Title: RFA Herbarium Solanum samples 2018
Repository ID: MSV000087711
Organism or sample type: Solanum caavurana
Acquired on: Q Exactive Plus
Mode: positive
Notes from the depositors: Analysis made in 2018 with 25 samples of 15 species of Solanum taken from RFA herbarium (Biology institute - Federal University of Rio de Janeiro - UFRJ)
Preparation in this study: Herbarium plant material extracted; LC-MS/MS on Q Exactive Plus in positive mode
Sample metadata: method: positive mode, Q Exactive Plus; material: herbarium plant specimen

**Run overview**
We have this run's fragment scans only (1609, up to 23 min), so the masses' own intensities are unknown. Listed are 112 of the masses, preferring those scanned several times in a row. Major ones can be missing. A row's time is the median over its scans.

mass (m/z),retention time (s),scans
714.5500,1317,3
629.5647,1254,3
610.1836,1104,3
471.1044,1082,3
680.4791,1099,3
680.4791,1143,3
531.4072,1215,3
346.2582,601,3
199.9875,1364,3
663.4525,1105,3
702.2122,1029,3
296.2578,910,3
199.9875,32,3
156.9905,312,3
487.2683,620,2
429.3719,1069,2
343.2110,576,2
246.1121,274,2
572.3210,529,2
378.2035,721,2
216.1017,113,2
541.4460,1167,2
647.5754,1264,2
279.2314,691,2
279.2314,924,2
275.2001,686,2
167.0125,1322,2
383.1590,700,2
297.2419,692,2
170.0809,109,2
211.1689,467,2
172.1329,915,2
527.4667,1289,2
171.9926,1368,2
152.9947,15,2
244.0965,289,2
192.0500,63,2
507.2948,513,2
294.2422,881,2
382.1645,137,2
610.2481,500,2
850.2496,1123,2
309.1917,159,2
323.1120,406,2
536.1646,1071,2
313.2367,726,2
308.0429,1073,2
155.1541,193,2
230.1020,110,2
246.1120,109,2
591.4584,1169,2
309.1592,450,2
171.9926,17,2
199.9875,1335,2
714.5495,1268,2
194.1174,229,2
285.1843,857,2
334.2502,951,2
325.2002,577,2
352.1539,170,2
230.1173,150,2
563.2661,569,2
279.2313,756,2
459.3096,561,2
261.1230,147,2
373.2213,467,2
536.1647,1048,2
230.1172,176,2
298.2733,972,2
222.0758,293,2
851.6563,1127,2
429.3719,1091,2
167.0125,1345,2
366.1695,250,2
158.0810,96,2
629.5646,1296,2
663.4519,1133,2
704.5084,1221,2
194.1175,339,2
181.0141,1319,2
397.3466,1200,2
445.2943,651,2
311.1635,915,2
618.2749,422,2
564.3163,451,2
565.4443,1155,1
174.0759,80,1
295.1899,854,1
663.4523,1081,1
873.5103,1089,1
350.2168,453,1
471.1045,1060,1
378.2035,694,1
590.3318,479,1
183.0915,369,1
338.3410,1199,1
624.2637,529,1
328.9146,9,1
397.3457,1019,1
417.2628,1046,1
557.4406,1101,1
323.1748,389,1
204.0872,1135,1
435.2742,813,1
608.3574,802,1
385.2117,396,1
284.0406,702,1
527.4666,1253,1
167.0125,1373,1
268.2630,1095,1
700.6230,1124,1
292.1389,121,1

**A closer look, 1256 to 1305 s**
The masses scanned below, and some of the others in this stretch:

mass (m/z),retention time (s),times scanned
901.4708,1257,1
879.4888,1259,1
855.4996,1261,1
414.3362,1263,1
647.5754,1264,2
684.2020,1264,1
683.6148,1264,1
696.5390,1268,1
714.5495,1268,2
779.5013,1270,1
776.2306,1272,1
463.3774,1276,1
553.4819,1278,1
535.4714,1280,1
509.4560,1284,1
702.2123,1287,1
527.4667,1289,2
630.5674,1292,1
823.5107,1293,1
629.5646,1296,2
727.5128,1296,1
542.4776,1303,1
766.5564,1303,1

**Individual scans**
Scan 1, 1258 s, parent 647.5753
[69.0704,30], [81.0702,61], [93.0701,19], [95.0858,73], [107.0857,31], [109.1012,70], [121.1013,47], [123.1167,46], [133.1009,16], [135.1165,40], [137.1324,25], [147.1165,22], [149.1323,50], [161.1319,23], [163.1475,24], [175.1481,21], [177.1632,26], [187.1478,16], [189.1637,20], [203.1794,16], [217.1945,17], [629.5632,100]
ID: Level 4: C45H75O2+.
Assigned peaks:
- 69.0704: C5H9+
- 81.0702: C6H9+
- 93.0701: C7H9+
- 95.0858: C7H11+
- 107.0857: C8H11+
- 109.1012: C8H13+
- 121.1013: C9H13+
- 123.1167: C9H15+
- 133.1009: C10H13+
- 135.1165: C10H15+
- 137.1324: C10H17+
- 147.1165: C11H15+
- 149.1323: C11H17+
- 161.1319: C12H17+
- 163.1475: C12H19+
- 175.1481: C13H19+
- 177.1632: C13H21+
- 187.1478: C14H19+
- 189.1637: C14H21+
- 203.1794: C15H23+
- 217.1945: C16H25+
- 629.5632: C45H73O+ (H2O lost)

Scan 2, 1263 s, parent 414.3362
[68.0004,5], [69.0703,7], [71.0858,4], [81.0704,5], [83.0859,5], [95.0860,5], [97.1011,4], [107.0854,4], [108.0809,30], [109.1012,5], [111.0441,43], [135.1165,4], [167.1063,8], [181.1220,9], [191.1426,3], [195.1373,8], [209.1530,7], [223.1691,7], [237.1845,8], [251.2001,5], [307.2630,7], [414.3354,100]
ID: Ion formula C27H44NO2+; adduct and structure open. Confidence 0.97.
Assigned peaks:
- 69.0703: C5H9+
- 71.0858: C5H11+
- 81.0704: C6H9+
- 83.0859: C6H11+
- 95.0860: C7H11+
- 97.1011: C7H13+
- 107.0854: C8H11+
- 108.0809: C7H10N+
- 109.1012: C8H13+
- 111.0441: C6H7O2+
- 135.1165: C10H15+
- 167.1063: C10H15O2+
- 181.1220: C11H17O2+
- 191.1426: C13H19O+
- 195.1373: C12H19O2+
- 209.1530: C13H21O2+
- 223.1691: C14H23O2+
- 237.1845: C15H25O2+
- 251.2001: C16H27O2+
- 307.2630: C20H35O2+
- 414.3354: C27H44NO2+ precursor

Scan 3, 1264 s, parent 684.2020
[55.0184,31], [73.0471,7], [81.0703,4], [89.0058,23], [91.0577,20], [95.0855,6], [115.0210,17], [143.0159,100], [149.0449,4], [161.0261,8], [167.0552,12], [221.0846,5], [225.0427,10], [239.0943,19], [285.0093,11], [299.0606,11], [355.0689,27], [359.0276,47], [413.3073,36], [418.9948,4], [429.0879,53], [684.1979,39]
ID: Likely siloxane background ion. Confidence 0.95.

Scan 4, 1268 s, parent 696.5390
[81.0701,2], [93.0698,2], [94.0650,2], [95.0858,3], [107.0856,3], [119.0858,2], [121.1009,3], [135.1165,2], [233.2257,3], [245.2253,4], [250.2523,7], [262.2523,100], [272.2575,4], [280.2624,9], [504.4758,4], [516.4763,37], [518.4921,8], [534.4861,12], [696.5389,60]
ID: Ion C40H74NO8+, likely [M+H]+ of C40H73NO8; structure open. Confidence 0.95.
Assigned peaks:
- 245.2253: C18H29+
- 250.2523: C17H32N+
- 262.2523: C18H32N+
- 280.2624: C18H34NO+
- 516.4763: C34H62NO2+
- 518.4921: C34H64NO2+
- 534.4861: C34H64NO3+
- 696.5389: C40H74NO8+ precursor

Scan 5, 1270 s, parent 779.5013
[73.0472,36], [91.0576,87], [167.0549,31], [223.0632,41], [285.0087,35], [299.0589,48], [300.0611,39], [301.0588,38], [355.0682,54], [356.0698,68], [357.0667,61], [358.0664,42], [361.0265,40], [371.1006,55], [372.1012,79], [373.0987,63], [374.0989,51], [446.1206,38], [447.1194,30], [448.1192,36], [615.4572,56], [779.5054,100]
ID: No confident formula. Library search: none.

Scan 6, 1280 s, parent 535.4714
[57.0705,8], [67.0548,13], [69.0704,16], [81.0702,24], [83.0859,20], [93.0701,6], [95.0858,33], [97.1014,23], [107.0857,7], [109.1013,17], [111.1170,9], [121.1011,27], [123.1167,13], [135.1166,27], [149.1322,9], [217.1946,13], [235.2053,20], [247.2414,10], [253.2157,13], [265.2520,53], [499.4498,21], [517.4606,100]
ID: Tentative composition C34H63O4+. Confidence 0.77.
Assigned peaks:
- 57.0705: C4H9+
- 67.0548: C5H7+
- 69.0704: C5H9+
- 81.0702: C6H9+
- 83.0859: C6H11+
- 93.0701: C7H9+
- 95.0858: C7H11+
- 97.1014: C7H13+
- 107.0857: C8H11+
- 109.1013: C8H13+
- 111.1170: C8H15+
- 121.1011: C9H13+
- 123.1167: C9H15+
- 135.1166: C10H15+
- 149.1322: C11H17+
- 217.1946: C16H25+
- 235.2053: C16H27O+
- 247.2414: C18H31+
- 253.2157: C16H29O2+
- 265.2520: C18H33O+
- 499.4498: C34H59O2+ (2 H2O lost)
- 517.4606: C34H61O3+ (H2O lost)

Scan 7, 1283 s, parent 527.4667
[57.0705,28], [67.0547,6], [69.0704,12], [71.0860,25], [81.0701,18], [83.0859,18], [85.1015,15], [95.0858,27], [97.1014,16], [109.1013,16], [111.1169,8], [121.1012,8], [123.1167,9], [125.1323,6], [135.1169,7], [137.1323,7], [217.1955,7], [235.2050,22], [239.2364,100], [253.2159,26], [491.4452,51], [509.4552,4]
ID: Ion C32H63O5+, likely [M+H]+ of C32H62O5; structure open. Confidence 0.78.
Assigned peaks:
- 57.0705: C4H9+
- 67.0547: C5H7+
- 69.0704: C5H9+
- 71.0860: C5H11+
- 81.0701: C6H9+
- 83.0859: C6H11+
- 85.1015: C6H13+
- 95.0858: C7H11+
- 97.1014: C7H13+
- 109.1013: C8H13+
- 111.1169: C8H15+
- 121.1012: C9H13+
- 123.1167: C9H15+
- 125.1323: C9H17+
- 135.1169: C10H15+
- 137.1323: C10H17+
- 217.1955: C16H25+
- 235.2050: C16H27O+
- 239.2364: C16H31O+
- 253.2159: C16H29O2+
- 491.4452: C32H59O3+ (2 H2O lost)

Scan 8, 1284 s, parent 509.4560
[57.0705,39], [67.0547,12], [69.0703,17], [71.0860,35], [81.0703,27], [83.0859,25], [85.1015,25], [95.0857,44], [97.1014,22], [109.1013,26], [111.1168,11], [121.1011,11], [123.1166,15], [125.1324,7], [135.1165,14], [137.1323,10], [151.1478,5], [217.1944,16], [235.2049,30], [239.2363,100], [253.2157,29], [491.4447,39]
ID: Appears at about the same time as scan 7, and together they fit one molecule, C32H62O5, as [M+H]+ there and [M+H-H2O]+ here. That would make the ion C32H61O4+.
Assigned peaks:
- 57.0705: C4H9+
- 67.0547: C5H7+
- 69.0703: C5H9+
- 71.0860: C5H11+
- 81.0703: C6H9+
- 83.0859: C6H11+
- 85.1015: C6H13+
- 95.0857: C7H11+
- 97.1014: C7H13+
- 109.1013: C8H13+
- 111.1168: C8H15+
- 121.1011: C9H13+
- 123.1166: C9H15+
- 125.1324: C9H17+
- 135.1165: C10H15+
- 137.1323: C10H17+
- 151.1478: C11H19+
- 217.1944: C16H25+
- 235.2049: C16H27O+
- 239.2363: C16H31O+
- 253.2157: C16H29O2+
- 491.4447: C32H59O3+ (H2O lost)

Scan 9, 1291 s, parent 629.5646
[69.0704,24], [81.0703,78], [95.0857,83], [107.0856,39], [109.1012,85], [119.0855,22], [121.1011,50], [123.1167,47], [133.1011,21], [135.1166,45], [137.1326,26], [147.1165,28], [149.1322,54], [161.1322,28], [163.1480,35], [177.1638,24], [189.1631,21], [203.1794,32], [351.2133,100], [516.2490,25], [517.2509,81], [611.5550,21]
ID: Precursor loses H2O to 611.5550. By mass alone: 163.1480 C12H19+, 161.1322 C12H17+, 149.1322 C11H17+, 147.1165 C11H15+, 137.1326 C10H17+, 135.1166 C10H15+, 133.1011 C10H13+, 123.1167 C9H15+, 121.1011 C9H13+, 119.0855 C9H11+, 109.1012 C8H13+, 107.0856 C8H11+, 95.0857 C7H11+. No confident formula. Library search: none.

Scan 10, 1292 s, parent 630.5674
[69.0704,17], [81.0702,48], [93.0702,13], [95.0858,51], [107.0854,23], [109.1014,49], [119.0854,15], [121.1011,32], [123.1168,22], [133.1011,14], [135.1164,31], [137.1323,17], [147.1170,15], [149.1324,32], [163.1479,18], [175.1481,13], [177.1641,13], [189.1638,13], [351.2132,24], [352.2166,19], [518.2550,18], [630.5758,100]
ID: Ranked ion formulas (unconfirmed): C37H76NO6+ 0.74. Assuming C37H76NO6+: fragments: 189.1638 C14H21+, 177.1641 C13H21+, 175.1481 C13H19+, 163.1479 C12H19+, 149.1324 C11H17+, 147.1170 C11H15+, 137.1323 C10H17+, 135.1164 C10H15+, 133.1011 C10H13+, 123.1168 C9H15+, 121.1011 C9H13+, 119.0854 C9H11+, 109.1014 C8H13+, 107.0854 C8H11+, 95.0858 C7H11+, 93.0702 C7H9+, 81.0702 C6H9+, 69.0704 C5H9+. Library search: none.

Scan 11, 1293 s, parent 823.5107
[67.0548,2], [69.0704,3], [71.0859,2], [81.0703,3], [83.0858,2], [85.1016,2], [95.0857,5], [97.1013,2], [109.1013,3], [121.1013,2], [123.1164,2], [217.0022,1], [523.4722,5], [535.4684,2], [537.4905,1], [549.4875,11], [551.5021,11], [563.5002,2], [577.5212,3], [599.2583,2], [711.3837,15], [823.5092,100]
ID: By mass alone: 123.1164 C9H15+, 121.1013 C9H13+, 109.1013 C8H13+, 97.1013 C7H13+, 95.0857 C7H11+, 83.0858 C6H11+. No confident formula. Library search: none.

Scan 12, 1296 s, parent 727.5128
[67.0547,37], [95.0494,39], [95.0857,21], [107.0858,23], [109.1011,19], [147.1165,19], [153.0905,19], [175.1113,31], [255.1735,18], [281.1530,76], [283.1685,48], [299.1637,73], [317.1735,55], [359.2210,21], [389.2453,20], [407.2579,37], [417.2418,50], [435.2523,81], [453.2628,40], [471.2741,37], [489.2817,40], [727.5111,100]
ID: Tentative composition C44H71O8+. Confidence 0.57.
Assigned peaks:
- 67.0547: C5H7+
- 95.0494: C6H7O+
- 95.0857: C7H11+
- 107.0858: C8H11+
- 109.1011: C8H13+
- 147.1165: C11H15+
- 153.0905: C9H13O2+
- 175.1113: C12H15O+
- 255.1735: C18H23O+
- 281.1530: C19H21O2+
- 283.1685: C19H23O2+
- 299.1637: C19H23O3+
- 317.1735: C19H25O4+
- 359.2210: C22H31O4+
- 407.2579: C27H35O3+
- 453.2628: C28H37O5+
- 471.2741: C28H39O6+
- 727.5111: C44H71O8+ precursor

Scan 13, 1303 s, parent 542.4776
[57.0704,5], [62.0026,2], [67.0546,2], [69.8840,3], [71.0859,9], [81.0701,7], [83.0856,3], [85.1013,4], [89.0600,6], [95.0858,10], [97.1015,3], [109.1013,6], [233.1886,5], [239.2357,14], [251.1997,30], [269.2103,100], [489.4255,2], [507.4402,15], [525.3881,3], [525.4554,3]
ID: Ion C32H64NO5+, likely [M+NH4]+ of C32H60O5; structure open. Confidence 0.99.
Assigned peaks:
- 57.0704: C4H9+
- 71.0859: C5H11+
- 81.0701: C6H9+
- 95.0858: C7H11+
- 109.1013: C8H13+
- 239.2357: C16H31O+
- 251.1997: C16H27O2+
- 269.2103: C16H29O3+
- 507.4402: C32H59O4+ (H2O + NH3 lost)

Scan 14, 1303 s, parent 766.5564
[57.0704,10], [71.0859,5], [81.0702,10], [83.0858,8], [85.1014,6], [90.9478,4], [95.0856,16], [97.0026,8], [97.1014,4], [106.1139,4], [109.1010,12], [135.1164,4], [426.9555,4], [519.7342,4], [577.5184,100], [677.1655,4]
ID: Level 3: PG 34:1 | C40H77O10P | [M+NH4]+.
Assigned peaks:
- 57.0704: C4H9+
- 71.0859: C5H11+
- 81.0702: C6H9+
- 83.0858: C6H11+
- 85.1014: C6H13+
- 95.0856: C7H11+
- 97.1014: C7H13+
- 109.1010: C8H13+
- 135.1164: C10H15+
- 577.5184: C37H69O4+

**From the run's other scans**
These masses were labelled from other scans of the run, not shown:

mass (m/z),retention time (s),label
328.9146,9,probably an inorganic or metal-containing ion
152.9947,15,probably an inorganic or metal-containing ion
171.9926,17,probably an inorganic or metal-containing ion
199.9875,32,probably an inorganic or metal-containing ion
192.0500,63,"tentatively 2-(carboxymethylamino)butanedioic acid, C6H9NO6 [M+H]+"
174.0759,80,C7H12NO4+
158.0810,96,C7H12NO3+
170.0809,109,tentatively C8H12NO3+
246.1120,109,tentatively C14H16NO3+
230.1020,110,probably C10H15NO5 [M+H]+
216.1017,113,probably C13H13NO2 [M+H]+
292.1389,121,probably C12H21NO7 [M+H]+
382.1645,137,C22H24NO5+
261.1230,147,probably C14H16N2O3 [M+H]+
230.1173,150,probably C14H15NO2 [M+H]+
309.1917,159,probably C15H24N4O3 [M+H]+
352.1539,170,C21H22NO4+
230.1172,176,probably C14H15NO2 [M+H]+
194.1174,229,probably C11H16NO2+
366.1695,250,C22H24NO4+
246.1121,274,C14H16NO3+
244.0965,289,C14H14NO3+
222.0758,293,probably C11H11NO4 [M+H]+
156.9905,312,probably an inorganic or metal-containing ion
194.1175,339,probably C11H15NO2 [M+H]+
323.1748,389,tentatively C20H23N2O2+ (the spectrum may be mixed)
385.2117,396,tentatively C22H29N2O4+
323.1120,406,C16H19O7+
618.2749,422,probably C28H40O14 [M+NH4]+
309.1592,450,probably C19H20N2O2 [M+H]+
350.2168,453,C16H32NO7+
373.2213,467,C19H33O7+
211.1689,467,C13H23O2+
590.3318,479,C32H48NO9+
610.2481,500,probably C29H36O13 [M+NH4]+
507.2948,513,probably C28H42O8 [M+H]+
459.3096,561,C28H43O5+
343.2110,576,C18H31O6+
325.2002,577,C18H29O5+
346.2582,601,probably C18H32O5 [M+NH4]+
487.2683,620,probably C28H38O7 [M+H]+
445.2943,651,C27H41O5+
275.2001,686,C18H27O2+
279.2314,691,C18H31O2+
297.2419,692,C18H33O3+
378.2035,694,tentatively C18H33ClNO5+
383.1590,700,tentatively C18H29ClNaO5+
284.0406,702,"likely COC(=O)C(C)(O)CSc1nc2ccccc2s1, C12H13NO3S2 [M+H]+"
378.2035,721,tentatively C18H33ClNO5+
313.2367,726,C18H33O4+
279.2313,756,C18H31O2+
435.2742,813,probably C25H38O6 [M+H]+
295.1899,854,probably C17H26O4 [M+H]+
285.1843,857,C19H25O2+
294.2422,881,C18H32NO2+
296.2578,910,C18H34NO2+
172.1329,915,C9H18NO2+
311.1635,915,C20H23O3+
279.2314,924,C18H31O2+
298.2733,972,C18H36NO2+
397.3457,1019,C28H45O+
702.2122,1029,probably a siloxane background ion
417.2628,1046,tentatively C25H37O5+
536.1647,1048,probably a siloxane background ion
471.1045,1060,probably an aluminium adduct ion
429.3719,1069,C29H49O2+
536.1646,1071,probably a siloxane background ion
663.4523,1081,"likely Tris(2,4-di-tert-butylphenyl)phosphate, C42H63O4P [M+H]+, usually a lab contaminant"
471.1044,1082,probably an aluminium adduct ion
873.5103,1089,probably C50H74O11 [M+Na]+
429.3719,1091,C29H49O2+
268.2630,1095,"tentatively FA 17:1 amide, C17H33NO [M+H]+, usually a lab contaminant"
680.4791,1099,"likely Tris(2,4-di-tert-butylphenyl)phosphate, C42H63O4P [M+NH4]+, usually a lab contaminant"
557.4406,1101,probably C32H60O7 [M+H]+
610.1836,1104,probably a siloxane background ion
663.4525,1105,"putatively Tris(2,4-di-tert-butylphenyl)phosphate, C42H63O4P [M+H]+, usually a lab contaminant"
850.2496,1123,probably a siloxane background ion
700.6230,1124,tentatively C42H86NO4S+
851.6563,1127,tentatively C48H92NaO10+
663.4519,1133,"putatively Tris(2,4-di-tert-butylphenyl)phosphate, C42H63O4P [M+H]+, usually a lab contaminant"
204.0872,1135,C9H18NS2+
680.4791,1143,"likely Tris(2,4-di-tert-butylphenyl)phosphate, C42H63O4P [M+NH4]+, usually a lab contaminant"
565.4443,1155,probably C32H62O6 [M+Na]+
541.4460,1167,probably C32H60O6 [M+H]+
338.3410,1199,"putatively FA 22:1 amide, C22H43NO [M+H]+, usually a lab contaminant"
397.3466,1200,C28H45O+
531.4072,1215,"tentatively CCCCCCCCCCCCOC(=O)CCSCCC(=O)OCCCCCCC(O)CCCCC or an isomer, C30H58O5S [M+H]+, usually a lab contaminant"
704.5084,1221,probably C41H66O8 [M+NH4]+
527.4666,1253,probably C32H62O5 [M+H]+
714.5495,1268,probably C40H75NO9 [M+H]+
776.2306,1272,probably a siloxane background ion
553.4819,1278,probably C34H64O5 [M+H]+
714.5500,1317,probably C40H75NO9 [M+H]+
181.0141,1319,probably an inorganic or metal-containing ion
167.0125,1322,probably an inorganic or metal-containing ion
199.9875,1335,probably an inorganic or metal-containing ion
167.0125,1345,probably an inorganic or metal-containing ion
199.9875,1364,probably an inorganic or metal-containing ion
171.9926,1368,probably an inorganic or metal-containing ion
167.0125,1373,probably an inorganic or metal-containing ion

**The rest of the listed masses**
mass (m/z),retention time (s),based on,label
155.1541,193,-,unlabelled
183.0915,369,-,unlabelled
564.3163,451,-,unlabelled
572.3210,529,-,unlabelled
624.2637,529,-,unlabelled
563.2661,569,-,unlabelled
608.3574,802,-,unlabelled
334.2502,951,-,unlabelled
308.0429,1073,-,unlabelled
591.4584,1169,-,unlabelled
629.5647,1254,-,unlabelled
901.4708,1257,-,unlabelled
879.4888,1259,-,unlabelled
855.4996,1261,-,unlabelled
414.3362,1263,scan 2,C27H44NO2+
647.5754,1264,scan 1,C45H75O2+
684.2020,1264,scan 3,probably a siloxane background ion
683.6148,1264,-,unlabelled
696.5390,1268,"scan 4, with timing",probably [M+H-H2O]+ of the molecule that gives 714.5495 (C40H75NO9)
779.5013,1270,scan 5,unlabelled
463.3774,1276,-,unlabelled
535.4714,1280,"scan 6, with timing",probably [M+H-H2O]+ of the molecule that gives 553.4819 (C34H64O5)
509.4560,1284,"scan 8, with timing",probably [M+H-H2O]+ of the molecule that gives 527.4667 (C32H62O5)
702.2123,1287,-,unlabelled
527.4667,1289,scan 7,probably C32H62O5 [M+H]+
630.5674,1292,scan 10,unlabelled
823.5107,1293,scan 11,unlabelled
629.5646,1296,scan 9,unlabelled
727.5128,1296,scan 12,tentatively C44H71O8+
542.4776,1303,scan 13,probably C32H60O5 [M+NH4]+
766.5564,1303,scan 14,"PG 34:1 or its isomer BMP, C40H77O10P [M+NH4]+"

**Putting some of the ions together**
- At 1268 s, 2 masses probably come from one molecule, C40H75NO9: 714.5495 [M+H]+ and 696.5390 [M+H-H2O]+.
- At 1278 s, 2 masses probably come from one molecule, C34H64O5: 553.4819 [M+H]+ and 535.4714 [M+H-H2O]+.
- At 1289 s, 2 masses probably come from one molecule, C32H62O5: 527.4667 [M+H]+ and 509.4560 [M+H-H2O]+.